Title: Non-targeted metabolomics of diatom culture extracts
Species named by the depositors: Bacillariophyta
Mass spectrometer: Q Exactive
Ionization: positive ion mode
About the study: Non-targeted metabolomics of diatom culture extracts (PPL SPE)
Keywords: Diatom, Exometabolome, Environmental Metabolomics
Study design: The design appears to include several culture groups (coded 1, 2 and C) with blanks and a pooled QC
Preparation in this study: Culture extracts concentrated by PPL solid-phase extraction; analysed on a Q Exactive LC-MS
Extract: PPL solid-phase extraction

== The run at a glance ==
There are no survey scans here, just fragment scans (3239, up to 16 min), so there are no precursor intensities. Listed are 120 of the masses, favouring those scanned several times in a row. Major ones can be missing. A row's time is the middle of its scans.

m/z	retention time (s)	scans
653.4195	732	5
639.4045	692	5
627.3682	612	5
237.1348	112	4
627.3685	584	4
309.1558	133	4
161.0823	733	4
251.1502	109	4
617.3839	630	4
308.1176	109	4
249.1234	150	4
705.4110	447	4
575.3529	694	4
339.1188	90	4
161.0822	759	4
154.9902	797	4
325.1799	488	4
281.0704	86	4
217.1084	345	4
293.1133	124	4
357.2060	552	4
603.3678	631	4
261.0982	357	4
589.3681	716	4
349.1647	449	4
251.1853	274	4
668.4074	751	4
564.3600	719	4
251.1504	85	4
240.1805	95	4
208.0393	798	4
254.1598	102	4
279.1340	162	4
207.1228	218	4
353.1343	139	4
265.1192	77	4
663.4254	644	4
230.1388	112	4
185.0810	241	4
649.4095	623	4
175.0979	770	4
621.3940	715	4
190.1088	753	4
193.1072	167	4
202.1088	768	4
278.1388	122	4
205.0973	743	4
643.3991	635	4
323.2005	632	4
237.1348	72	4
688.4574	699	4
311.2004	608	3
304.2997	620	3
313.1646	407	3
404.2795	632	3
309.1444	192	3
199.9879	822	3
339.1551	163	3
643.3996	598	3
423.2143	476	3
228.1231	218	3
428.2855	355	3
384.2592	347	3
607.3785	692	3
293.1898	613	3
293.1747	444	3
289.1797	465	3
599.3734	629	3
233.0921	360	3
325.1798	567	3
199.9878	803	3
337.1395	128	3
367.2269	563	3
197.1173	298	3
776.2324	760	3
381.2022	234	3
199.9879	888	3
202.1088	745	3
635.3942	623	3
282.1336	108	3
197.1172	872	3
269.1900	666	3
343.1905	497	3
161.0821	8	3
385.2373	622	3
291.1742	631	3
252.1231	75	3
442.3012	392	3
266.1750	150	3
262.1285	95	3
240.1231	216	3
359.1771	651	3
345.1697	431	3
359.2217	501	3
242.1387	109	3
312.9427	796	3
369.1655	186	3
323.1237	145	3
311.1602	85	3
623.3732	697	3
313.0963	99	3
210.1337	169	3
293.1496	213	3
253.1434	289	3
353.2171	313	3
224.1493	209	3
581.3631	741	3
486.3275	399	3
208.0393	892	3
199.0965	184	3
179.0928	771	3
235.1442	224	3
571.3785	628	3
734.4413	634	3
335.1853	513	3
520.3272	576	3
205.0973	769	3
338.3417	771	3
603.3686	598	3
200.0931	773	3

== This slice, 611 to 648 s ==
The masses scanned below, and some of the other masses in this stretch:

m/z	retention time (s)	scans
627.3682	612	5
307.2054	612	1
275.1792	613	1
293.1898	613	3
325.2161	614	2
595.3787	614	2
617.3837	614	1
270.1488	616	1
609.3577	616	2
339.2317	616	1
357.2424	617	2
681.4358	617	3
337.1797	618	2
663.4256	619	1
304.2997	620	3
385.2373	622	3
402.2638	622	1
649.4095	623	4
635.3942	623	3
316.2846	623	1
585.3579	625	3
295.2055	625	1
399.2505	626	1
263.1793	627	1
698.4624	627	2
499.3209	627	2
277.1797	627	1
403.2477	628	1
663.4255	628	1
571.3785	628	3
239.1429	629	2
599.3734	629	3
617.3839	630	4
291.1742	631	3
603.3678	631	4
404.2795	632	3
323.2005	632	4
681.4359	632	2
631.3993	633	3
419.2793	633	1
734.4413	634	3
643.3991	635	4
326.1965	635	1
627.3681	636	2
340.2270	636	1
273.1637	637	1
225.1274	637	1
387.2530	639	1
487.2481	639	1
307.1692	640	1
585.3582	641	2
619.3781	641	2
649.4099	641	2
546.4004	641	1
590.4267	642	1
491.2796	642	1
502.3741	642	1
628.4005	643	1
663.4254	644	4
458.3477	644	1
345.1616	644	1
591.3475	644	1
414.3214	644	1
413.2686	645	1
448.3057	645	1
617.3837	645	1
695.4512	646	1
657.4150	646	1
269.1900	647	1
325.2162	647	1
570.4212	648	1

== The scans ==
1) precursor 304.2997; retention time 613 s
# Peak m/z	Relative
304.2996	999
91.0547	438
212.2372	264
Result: [M]+ of C21H38N: Benzododecinium, CCCCCCCCCCCC[N+](C)(C)Cc1ccccc1, or an isomer much like it. Class: Benzene and substituted derivatives.
Peaks: 304.2996 = C21H38N+ (precursor) | 212.2372 = C14H30N+ (C7H8 lost) | 91.0547 = C7H7+

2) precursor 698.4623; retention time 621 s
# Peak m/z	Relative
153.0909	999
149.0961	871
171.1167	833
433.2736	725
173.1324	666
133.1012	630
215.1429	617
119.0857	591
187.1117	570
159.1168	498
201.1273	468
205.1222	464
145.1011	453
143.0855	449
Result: Ion C41H64NO8+, likely [M+NH4]+ of C41H60O8; structure open.
Peaks: 433.2736 = C29H37O3+ | 215.1429 = C15H19O+ | 205.1222 = C13H17O2+ | 201.1273 = C14H17O+ | 187.1117 = C13H15O+ | 173.1324 = C13H17+ | 171.1167 = C13H15+ | 159.1168 = C12H15+ | 153.0909 = C9H13O2+ | 143.0855 = C11H11+ | 119.0857 = C9H11+

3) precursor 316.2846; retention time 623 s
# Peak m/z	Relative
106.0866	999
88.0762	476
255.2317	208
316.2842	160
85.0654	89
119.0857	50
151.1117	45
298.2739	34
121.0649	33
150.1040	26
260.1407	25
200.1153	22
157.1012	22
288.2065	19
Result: Likely N,N-bis(2-hydroxyethyl)tetradecanamide, CCCCCCCCCCCCCC(=O)N(CCO)CCO or a close isomer (C18H37NO3, [M+H]+). Class: Fatty Acyls.
Peaks: 316.2842 = C18H38NO3+ (precursor) | 255.2317 = C16H31O2+ (C2H7NO lost) | 151.1117 = C10H15O+ | 119.0857 = C9H11+ | 106.0866 = C4H12NO2+ | 88.0762 = C4H10NO+ | 85.0654 = C5H9O+

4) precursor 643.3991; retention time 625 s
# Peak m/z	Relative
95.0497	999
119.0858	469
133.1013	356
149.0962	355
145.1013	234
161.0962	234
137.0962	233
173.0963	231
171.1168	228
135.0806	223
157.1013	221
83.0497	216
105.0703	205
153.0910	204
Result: Fragments with one fitting formula: 171.1168 C13H15+, 157.1013 C12H13+, 153.0910 C9H13O2+, 137.0962 C9H13O+, 119.0858 C9H11+, 105.0703 C8H9+.

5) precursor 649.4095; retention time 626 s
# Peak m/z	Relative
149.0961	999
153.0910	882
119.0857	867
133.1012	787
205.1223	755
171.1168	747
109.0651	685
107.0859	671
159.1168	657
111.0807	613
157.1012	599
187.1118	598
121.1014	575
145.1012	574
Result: Ion formula probably C40H57O7+.
Peaks: 205.1223 = C13H17O2+ | 187.1118 = C13H15O+ | 171.1168 = C13H15+ | 159.1168 = C12H15+ | 157.1012 = C12H13+ | 153.0910 = C9H13O2+ | 119.0857 = C9H11+ | 111.0807 = C7H11O+ | 109.0651 = C7H9O+ | 107.0859 = C8H11+

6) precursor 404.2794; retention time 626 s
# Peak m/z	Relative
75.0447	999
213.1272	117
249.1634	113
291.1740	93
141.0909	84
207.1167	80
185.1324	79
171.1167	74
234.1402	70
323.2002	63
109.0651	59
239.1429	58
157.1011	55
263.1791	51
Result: Fragments with one fitting formula: 171.1167 C13H15+, 157.1011 C12H13+, 141.0909 C8H13O2+, 109.0651 C7H9O+.

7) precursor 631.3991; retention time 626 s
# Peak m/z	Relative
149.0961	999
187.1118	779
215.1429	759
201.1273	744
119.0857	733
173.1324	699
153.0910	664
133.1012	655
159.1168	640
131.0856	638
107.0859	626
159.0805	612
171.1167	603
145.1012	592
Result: Ion formula probably C40H55O6+.
Peaks: 215.1429 = C15H19O+ | 201.1273 = C14H17O+ | 187.1118 = C13H15O+ | 173.1324 = C13H17+ | 171.1167 = C13H15+ | 159.1168 = C12H15+ | 159.0805 = C11H11O+ | 153.0910 = C9H13O2+ | 131.0856 = C10H11+ | 119.0857 = C9H11+ | 107.0859 = C8H11+

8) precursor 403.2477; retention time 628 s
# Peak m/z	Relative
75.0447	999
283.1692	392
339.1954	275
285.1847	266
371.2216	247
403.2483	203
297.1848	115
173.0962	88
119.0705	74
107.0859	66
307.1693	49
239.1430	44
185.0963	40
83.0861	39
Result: Ion C24H35O5+, likely [M+H]+ of C24H34O5; structure open.
Peaks: 403.2483 = C24H35O5+ (precursor) | 371.2216 = C23H31O4+ (CH4O lost) | 339.1954 = C22H27O3+ | 307.1693 = C21H23O2+ | 297.1848 = C20H25O2+ | 285.1847 = C19H25O2+ | 283.1692 = C19H23O2+ | 239.1430 = C17H19O+ | 173.0962 = C12H13O+ | 119.0705 = C5H11O3+ | 107.0859 = C8H11+ | 75.0447 = C3H7O2+

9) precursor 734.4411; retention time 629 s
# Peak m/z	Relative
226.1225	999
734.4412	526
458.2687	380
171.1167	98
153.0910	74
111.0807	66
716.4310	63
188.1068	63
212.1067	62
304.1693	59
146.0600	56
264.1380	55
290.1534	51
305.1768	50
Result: Formula candidates: C47H60NO6+ 0.58. The first would be C47H59NO6 as [M+H]+. If C47H60NO6+: peaks explained: 716.4310 C47H58NO5+, 458.2687 C30H36NO3+, 304.1693 C21H22NO+, 290.1534 C20H20NO+, 264.1380 C18H18NO+, 226.1225 C15H16NO+, 212.1067 C14H14NO+, 188.1068 C12H14NO+, 171.1167 C13H15+, 153.0910 C9H13O2+, 146.0600 C9H8NO+, 111.0807 C7H11O+.

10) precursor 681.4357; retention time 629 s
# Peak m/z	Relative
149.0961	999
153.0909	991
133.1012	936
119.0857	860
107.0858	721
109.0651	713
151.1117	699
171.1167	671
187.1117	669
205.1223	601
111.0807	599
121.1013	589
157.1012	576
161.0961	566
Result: Ion formula probably C41H61O8+. Another ion of the same compound would help confirm this.
Peaks: 205.1223 = C13H17O2+ | 187.1117 = C13H15O+ | 171.1167 = C13H15+ | 161.0961 = C11H13O+ | 157.1012 = C12H13+ | 153.0909 = C9H13O2+ | 151.1117 = C10H15O+ | 119.0857 = C9H11+ | 111.0807 = C7H11O+ | 109.0651 = C7H9O+ | 107.0858 = C8H11+

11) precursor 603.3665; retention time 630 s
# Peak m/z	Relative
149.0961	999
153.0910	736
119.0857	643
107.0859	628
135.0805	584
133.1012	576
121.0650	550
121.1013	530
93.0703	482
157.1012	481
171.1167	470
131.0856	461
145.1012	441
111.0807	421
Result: Formula candidates: C31H56O9P+ 0.57; C38H51O6+ 0.34. The first would be C31H55O9P as [M+H]+. If C31H56O9P+: fragments: 171.1167 C13H15+, 157.1012 C12H13+, 153.0910 C9H13O2+, 131.0856 C10H11+, 121.0650 C8H9O+, 119.0857 C9H11+, 111.0807 C7H11O+, 107.0859 C8H11+, 93.0703 C7H9+.

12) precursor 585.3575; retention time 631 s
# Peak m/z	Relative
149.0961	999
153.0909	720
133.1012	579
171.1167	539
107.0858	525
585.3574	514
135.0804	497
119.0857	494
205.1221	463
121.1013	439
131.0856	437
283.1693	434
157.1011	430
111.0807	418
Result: Formula candidates: C38H49O5+ 0.88. If C38H49O5+: peaks explained: 283.1693 C19H23O2+, 205.1221 C13H17O2+, 171.1167 C13H15+, 157.1011 C12H13+, 153.0909 C9H13O2+, 131.0856 C10H11+, 119.0857 C9H11+, 111.0807 C7H11O+, 107.0858 C8H11+.

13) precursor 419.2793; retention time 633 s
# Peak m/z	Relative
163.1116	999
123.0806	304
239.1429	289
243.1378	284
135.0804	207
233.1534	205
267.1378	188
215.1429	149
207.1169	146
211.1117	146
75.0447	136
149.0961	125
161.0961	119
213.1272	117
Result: Ion C25H39O5+, likely [M+H]+ of C25H38O5; structure open.
Peaks: 243.1378 = C16H19O2+ | 233.1534 = C15H21O2+ | 215.1429 = C15H19O+ | 213.1272 = C15H17O+ | 211.1117 = C15H15O+ | 207.1169 = C16H15+ | 163.1116 = C11H15O+ | 161.0961 = C11H13O+ | 75.0447 = C3H7O2+

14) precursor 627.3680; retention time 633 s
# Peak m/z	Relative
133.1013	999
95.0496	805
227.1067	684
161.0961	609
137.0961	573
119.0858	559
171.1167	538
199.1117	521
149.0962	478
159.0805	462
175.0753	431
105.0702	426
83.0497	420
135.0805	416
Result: Formula candidates: C40H51O6+ 0.64. The first would be C40H50O6 as [M+H]+. If C40H51O6+: peaks explained: 227.1067 C15H15O2+, 199.1117 C14H15O+, 175.0753 C11H11O2+, 171.1167 C13H15+, 161.0961 C11H13O+, 159.0805 C11H11O+, 137.0961 C9H13O+, 119.0858 C9H11+, 105.0702 C8H9+, 95.0496 C6H7O+, 83.0497 C5H7O+.

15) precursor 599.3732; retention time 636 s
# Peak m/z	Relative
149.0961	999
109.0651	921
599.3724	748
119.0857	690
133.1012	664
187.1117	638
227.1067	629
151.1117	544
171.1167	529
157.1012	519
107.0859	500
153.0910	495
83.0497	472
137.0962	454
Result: Precursor ion composition C39H51O5+; no structure assigned.
Peaks: 599.3724 = C39H51O5+ (precursor) | 227.1067 = C15H15O2+ | 187.1117 = C13H15O+ | 171.1167 = C13H15+ | 157.1012 = C12H13+ | 153.0910 = C9H13O2+ | 151.1117 = C10H15O+ | 137.0962 = C9H13O+ | 119.0857 = C9H11+ | 109.0651 = C7H9O+ | 107.0859 = C8H11+ | 83.0497 = C5H7O+

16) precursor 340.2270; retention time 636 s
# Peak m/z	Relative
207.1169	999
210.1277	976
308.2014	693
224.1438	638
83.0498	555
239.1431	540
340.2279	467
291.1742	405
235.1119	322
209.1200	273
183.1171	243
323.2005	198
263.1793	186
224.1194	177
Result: Ion C22H30NO2+, likely [M+H]+ of C22H29NO2; structure open.
Peaks: 340.2279 = C22H30NO2+ (precursor) | 323.2005 = C22H27O2+ (NH3 lost) | 308.2014 = C21H26NO+ (CH4O lost) | 291.1742 = C21H23O+ | 263.1793 = C20H23+ (C2H7NO2 lost) | 239.1431 = C17H19O+ | 224.1438 = C16H18N+ | 224.1194 = C16H16O+• | 210.1277 = C15H16N+ | 207.1169 = C16H15+ | 183.1171 = C14H15+ | 83.0498 = C5H7O+

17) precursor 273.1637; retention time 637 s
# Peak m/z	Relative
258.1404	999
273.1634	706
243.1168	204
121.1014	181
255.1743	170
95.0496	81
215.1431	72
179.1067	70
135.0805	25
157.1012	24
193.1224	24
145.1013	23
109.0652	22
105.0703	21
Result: Ion formula C21H21+; adduct and structure open. Another ion of the same compound would help confirm this.
Peaks: 273.1634 = C21H21+ (precursor) | 258.1404 = C20H18+• | 243.1168 = C19H15+ (C2H6 lost)

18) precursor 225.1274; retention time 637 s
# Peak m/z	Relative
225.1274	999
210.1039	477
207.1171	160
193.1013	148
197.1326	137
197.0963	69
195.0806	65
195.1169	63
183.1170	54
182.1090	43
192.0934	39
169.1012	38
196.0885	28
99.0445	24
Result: Ion formula C16H17O+; adduct and structure open.
Peaks: 225.1274 = C16H17O+ (precursor) | 210.1039 = C15H14O+• | 207.1171 = C16H15+ (H2O lost) | 197.1326 = C15H17+ (CO lost) | 197.0963 = C14H13O+ (C2H4 lost) | 195.1169 = C15H15+ (CH2O lost) | 195.0806 = C14H11O+ (C2H6 lost) | 193.1013 = C15H13+ (CH4O lost) | 183.1170 = C14H15+ (C2H2O lost) | 169.1012 = C13H13+ (C3H4O lost)

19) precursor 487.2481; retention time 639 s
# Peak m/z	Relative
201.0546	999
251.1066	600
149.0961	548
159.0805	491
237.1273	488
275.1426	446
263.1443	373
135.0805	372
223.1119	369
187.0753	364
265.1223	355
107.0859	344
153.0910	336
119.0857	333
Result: Formula candidates: C31H35O5+ 0.78. If C31H35O5+: fragment formulas: 275.1426 C20H19O+, 265.1223 C18H17O2+, 251.1066 C17H15O2+, 237.1273 C17H17O+, 223.1119 C16H15O+, 201.0546 C12H9O3+, 187.0753 C12H11O2+, 159.0805 C11H11O+, 153.0910 C9H13O2+, 119.0857 C9H11+, 107.0859 C8H11+.

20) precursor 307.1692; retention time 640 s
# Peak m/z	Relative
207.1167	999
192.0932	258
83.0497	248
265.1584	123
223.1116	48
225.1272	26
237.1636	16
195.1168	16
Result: Formula only (level 4): ion C21H23O2+; adduct uncertain.
Peaks: 265.1584 = C19H21O+ (C2H2O lost) | 223.1116 = C16H15O+ (C5H8O lost) | 207.1167 = C16H15+ | 192.0932 = C15H12+• | 83.0497 = C5H7O+

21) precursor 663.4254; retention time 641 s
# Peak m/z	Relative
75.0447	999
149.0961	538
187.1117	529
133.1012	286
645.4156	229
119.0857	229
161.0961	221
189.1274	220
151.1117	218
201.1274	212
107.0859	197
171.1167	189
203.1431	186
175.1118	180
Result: Losses from the precursor: H2O to 645.4156. Fragments with one fitting formula: 171.1167 C13H15+, 151.1117 C10H15O+, 119.0857 C9H11+, 107.0859 C8H11+.

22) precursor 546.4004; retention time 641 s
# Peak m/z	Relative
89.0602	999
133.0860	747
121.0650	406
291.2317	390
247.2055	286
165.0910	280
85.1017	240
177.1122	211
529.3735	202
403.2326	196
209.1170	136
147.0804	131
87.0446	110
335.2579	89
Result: Tentatively CCCCCCCCCc1ccc(OCCOCCOCCOCCOCCOCCOCCO)cc1 or a related isomer (C29H52O8, [M+NH4]+). Class: Benzene and substituted derivatives.
Peaks: 529.3735 = C29H53O8+ (NH3 lost) | 403.2326 = C20H35O8+ | 291.2317 = C19H31O2+ | 247.2055 = C17H27O+ | 209.1170 = C12H17O3+ | 165.0910 = C10H13O2+ | 147.0804 = C10H11O+ | 121.0650 = C8H9O+ | 87.0446 = C4H7O2+ | 85.1017 = C6H13+
Candidates for C29H52O8 [M+NH4]+, with the chance of each: CCCCCCCCCc1ccc(OCCOCCOCCOCCOCCOCCOCCO)cc1 0.22 | CCCCCCC(C)(C)c1ccc(OCCOCCOCCOCCOCCOCCOCCO)cc1 0.18 | something else 0.60

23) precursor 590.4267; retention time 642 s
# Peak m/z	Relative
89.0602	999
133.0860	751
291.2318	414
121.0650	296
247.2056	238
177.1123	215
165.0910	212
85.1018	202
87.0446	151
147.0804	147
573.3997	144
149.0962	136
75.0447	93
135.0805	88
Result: Tentatively CCCCCCCCCc1ccc(OCCOCCOCCOCCOCCOCCOCCOCCO)cc1 or a related isomer (C31H56O9, [M+NH4]+). Class: Phenol ethers.
Peaks: 573.3997 = C31H57O9+ (NH3 lost) | 291.2318 = C19H31O2+ | 247.2056 = C17H27O+ | 165.0910 = C10H13O2+ | 147.0804 = C10H11O+ | 121.0650 = C8H9O+ | 87.0446 = C4H7O2+ | 85.1018 = C6H13+ | 75.0447 = C3H7O2+
Candidates for C31H56O9 [M+NH4]+, with the chance of each: CCCCCCCCCc1ccc(OCCOCCOCCOCCOCCOCCOCCOCCO)cc1 0.30 | CCCCCCC(C)(C)c1ccc(OCCOCCOCCOCCOCCOCCOCCOCCO)cc1 0.20 | something else 0.50

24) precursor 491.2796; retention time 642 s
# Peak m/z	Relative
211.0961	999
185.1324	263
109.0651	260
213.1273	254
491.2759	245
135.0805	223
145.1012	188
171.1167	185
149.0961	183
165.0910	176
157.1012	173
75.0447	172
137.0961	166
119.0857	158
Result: Formula candidates: C31H39O5+ 0.76. If C31H39O5+: fragment formulas: 213.1273 C15H17O+, 211.0961 C11H15O4+, 185.1324 C14H17+, 171.1167 C13H15+, 165.0910 C10H13O2+, 157.1012 C12H13+, 137.0961 C9H13O+, 119.0857 C9H11+, 109.0651 C7H9O+, 75.0447 C3H7O2+.

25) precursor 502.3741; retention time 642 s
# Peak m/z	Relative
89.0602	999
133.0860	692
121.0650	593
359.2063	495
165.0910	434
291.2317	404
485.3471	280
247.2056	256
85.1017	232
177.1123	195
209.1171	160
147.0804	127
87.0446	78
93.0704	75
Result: Ion C27H52NO7+, likely [M+NH4]+ of C27H48O7; structure open. Class: Benzene and substituted derivatives.
Peaks: 485.3471 = C27H49O7+ (NH3 lost) | 359.2063 = C18H31O7+ | 247.2056 = C17H27O+ | 209.1171 = C12H17O3+ | 165.0910 = C10H13O2+ | 147.0804 = C10H11O+ | 121.0650 = C8H9O+ | 93.0704 = C7H9+ | 87.0446 = C4H7O2+ | 85.1017 = C6H13+
Candidates for C27H48O7 [M+NH4]+, with the chance of each: CCCCCCC(C)(C)c1ccc(OCCOCCOCCOCCOCCOCCO)cc1 0.21 | CCCCCCCCCc1ccc(OCCOCCOCCOCCOCCOCCO)cc1 0.14 | something else 0.65

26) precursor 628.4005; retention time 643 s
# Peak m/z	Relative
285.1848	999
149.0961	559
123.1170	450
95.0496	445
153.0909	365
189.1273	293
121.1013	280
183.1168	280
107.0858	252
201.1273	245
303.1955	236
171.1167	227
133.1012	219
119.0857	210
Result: Fragments with one fitting formula: 171.1167 C13H15+, 153.0909 C9H13O2+, 123.1170 C9H15+, 119.0857 C9H11+, 107.0858 C8H11+, 95.0496 C6H7O+. Formula candidates: C40H54NO5+ 0.32.

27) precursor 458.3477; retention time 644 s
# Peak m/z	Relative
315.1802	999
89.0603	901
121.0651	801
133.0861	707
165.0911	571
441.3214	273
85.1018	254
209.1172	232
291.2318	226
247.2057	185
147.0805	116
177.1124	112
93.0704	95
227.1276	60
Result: Ion C25H48NO6+, likely [M+NH4]+ of C25H44O6; structure open. Class: Benzene and substituted derivatives.
Peaks: 441.3214 = C25H45O6+ (NH3 lost) | 315.1802 = C16H27O6+ | 247.2057 = C17H27O+ | 227.1276 = C12H19O4+ | 209.1172 = C12H17O3+ | 165.0911 = C10H13O2+ | 147.0805 = C10H11O+ | 121.0651 = C8H9O+ | 93.0704 = C7H9+ | 85.1018 = C6H13+
Candidates for C25H44O6 [M+NH4]+, with the chance of each: CCCCCCC(C)(C)c1ccc(OCCOCCOCCOCCOCCO)cc1 0.28 | CCCCCCCCCc1ccc(OCCOCCOCCOCCOCCO)cc1 0.14 | something else 0.58

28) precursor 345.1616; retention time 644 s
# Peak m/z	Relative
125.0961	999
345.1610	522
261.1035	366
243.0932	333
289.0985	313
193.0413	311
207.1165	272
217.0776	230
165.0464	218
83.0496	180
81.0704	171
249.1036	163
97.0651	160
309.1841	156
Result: Probably not a sample metabolite as such: calcium adduct ion, CaC18H27NO3+.

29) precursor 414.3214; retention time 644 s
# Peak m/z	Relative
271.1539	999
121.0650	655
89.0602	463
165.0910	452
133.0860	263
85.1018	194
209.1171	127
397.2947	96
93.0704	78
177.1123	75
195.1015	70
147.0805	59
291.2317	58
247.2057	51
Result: Ion C23H44NO5+, likely [M+NH4]+ of C23H40O5; structure open.
Peaks: 397.2947 = C23H41O5+ (NH3 lost) | 271.1539 = C14H23O5+ | 209.1171 = C12H17O3+ | 195.1015 = C11H15O3+ | 165.0910 = C10H13O2+ | 147.0805 = C10H11O+ | 121.0650 = C8H9O+ | 93.0704 = C7H9+ | 85.1018 = C6H13+

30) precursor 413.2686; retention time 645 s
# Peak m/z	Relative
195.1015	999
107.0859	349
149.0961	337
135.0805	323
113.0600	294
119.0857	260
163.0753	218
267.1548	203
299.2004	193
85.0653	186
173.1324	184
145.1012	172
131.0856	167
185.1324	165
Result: Ion formula C26H37O4+; adduct and structure open.
Peaks: 299.2004 = C20H27O2+ | 195.1015 = C11H15O3+ | 185.1324 = C14H17+ | 173.1324 = C13H17+ | 163.0753 = C10H11O2+ | 131.0856 = C10H11+ | 119.0857 = C9H11+ | 113.0600 = C6H9O2+ | 107.0859 = C8H11+ | 85.0653 = C5H9O+

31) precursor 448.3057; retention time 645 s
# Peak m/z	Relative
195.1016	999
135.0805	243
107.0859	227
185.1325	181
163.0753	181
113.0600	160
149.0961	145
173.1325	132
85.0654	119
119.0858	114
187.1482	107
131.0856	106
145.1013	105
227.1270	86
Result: Ion formula C26H42NO5+; adduct and structure open.
Peaks: 227.1270 = C12H19O4+ | 195.1016 = C11H15O3+ | 187.1482 = C14H19+ | 185.1325 = C14H17+ | 173.1325 = C13H17+ | 163.0753 = C10H11O2+ | 131.0856 = C10H11+ | 119.0858 = C9H11+ | 113.0600 = C6H9O2+ | 107.0859 = C8H11+ | 85.0654 = C5H9O+

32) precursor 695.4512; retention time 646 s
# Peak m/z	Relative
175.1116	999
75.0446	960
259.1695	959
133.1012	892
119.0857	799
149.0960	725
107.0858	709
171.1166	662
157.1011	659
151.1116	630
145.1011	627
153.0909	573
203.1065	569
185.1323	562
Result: Ion formula probably C42H63O8+.
Peaks: 259.1695 = C17H23O2+ | 203.1065 = C13H15O2+ | 185.1323 = C14H17+ | 175.1116 = C12H15O+ | 171.1166 = C13H15+ | 157.1011 = C12H13+ | 153.0909 = C9H13O2+ | 151.1116 = C10H15O+ | 119.0857 = C9H11+ | 107.0858 = C8H11+ | 75.0446 = C3H7O2+

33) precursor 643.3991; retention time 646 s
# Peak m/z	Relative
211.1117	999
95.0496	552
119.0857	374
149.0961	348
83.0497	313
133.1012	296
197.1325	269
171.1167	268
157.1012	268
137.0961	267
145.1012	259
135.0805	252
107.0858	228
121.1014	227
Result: Formula candidates: C41H55O6+ 0.70. The first would be C41H54O6 as [M+H]+. If C41H55O6+: fragment formulas: 211.1117 C15H15O+, 197.1325 C15H17+, 171.1167 C13H15+, 157.1012 C12H13+, 137.0961 C9H13O+, 119.0857 C9H11+, 107.0858 C8H11+, 95.0496 C6H7O+, 83.0497 C5H7O+. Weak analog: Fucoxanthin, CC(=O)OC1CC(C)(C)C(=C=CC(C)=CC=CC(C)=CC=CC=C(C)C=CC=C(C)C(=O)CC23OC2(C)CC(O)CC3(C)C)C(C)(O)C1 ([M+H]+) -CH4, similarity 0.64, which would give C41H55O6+.

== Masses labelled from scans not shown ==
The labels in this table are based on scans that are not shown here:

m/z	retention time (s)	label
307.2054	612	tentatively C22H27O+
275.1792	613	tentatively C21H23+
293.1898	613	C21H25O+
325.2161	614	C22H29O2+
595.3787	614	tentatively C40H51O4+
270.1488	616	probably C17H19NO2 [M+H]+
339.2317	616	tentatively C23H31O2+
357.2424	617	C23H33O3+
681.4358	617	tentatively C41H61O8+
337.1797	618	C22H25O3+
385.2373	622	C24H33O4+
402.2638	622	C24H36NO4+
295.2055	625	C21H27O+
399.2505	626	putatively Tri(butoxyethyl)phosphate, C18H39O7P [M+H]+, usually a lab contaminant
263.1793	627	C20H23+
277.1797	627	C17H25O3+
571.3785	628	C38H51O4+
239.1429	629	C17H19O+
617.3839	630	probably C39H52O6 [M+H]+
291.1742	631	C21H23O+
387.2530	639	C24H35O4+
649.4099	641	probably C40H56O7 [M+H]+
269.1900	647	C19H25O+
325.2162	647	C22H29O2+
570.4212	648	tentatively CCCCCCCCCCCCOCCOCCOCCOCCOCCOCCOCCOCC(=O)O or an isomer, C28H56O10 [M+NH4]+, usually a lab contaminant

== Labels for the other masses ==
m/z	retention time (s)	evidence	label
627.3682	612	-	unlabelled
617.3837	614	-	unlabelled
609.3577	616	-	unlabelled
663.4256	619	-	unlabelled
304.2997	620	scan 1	Benzododecinium or an isomer, C21H38N [M]+, usually a lab contaminant
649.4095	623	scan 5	tentatively C40H57O7+
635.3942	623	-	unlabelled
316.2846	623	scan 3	likely N,N-bis(2-hydroxyethyl)tetradecanamide or an isomer, C18H37NO3 [M+H]+, usually a lab contaminant
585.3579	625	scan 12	unlabelled
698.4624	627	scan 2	probably C41H60O8 [M+NH4]+
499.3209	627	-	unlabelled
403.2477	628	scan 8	probably C24H34O5 [M+H]+
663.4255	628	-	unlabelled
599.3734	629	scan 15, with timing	probably [M+H-H2O]+ of the molecule that gives 617.3839 (C39H52O6)
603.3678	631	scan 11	unlabelled
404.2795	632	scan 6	unlabelled
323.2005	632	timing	probably [M+H-NH3]+ of the molecule that gives 340.2270 (C22H29NO2)
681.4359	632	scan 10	tentatively C41H61O8+
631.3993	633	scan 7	tentatively C40H55O6+
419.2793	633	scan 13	probably C25H38O5 [M+H]+
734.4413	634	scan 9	unlabelled
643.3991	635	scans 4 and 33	unlabelled
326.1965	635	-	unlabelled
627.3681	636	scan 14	unlabelled
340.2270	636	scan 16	probably C22H29NO2 [M+H]+
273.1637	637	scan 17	probably C21H21+
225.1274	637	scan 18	C16H17O+
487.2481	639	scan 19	unlabelled
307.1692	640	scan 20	C21H23O2+
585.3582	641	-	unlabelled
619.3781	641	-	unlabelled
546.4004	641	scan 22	tentatively CCCCCCCCCc1ccc(OCCOCCOCCOCCOCCOCCOCCO)cc1 or an isomer, C29H52O8 [M+NH4]+, usually a lab contaminant
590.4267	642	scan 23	tentatively CCCCCCCCCc1ccc(OCCOCCOCCOCCOCCOCCOCCOCCO)cc1 or an isomer, C31H56O9 [M+NH4]+, usually a lab contaminant
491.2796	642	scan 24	unlabelled
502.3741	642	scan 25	probably C27H48O7 [M+NH4]+, in a PEG-type series, so probably a contaminant
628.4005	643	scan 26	unlabelled
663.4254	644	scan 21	unlabelled
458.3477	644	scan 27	probably C25H44O6 [M+NH4]+, in a PEG-type series, so probably a contaminant
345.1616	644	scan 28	probably a calcium adduct ion
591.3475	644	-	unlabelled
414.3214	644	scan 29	probably C23H40O5 [M+NH4]+, in a PEG-type series, so probably a contaminant
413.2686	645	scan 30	C26H37O4+
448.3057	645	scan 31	C26H42NO5+
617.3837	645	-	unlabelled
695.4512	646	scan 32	tentatively C42H63O8+
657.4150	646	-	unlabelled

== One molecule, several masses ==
- At 630 s, 2 masses probably come from one molecule, C39H52O6: 617.3839 [M+H]+ and 599.3734 [M+H-H2O]+.
- At 636 s, 2 masses probably come from one molecule, C22H29NO2: 340.2270 [M+H]+ and 323.2005 [M+H-NH3]+.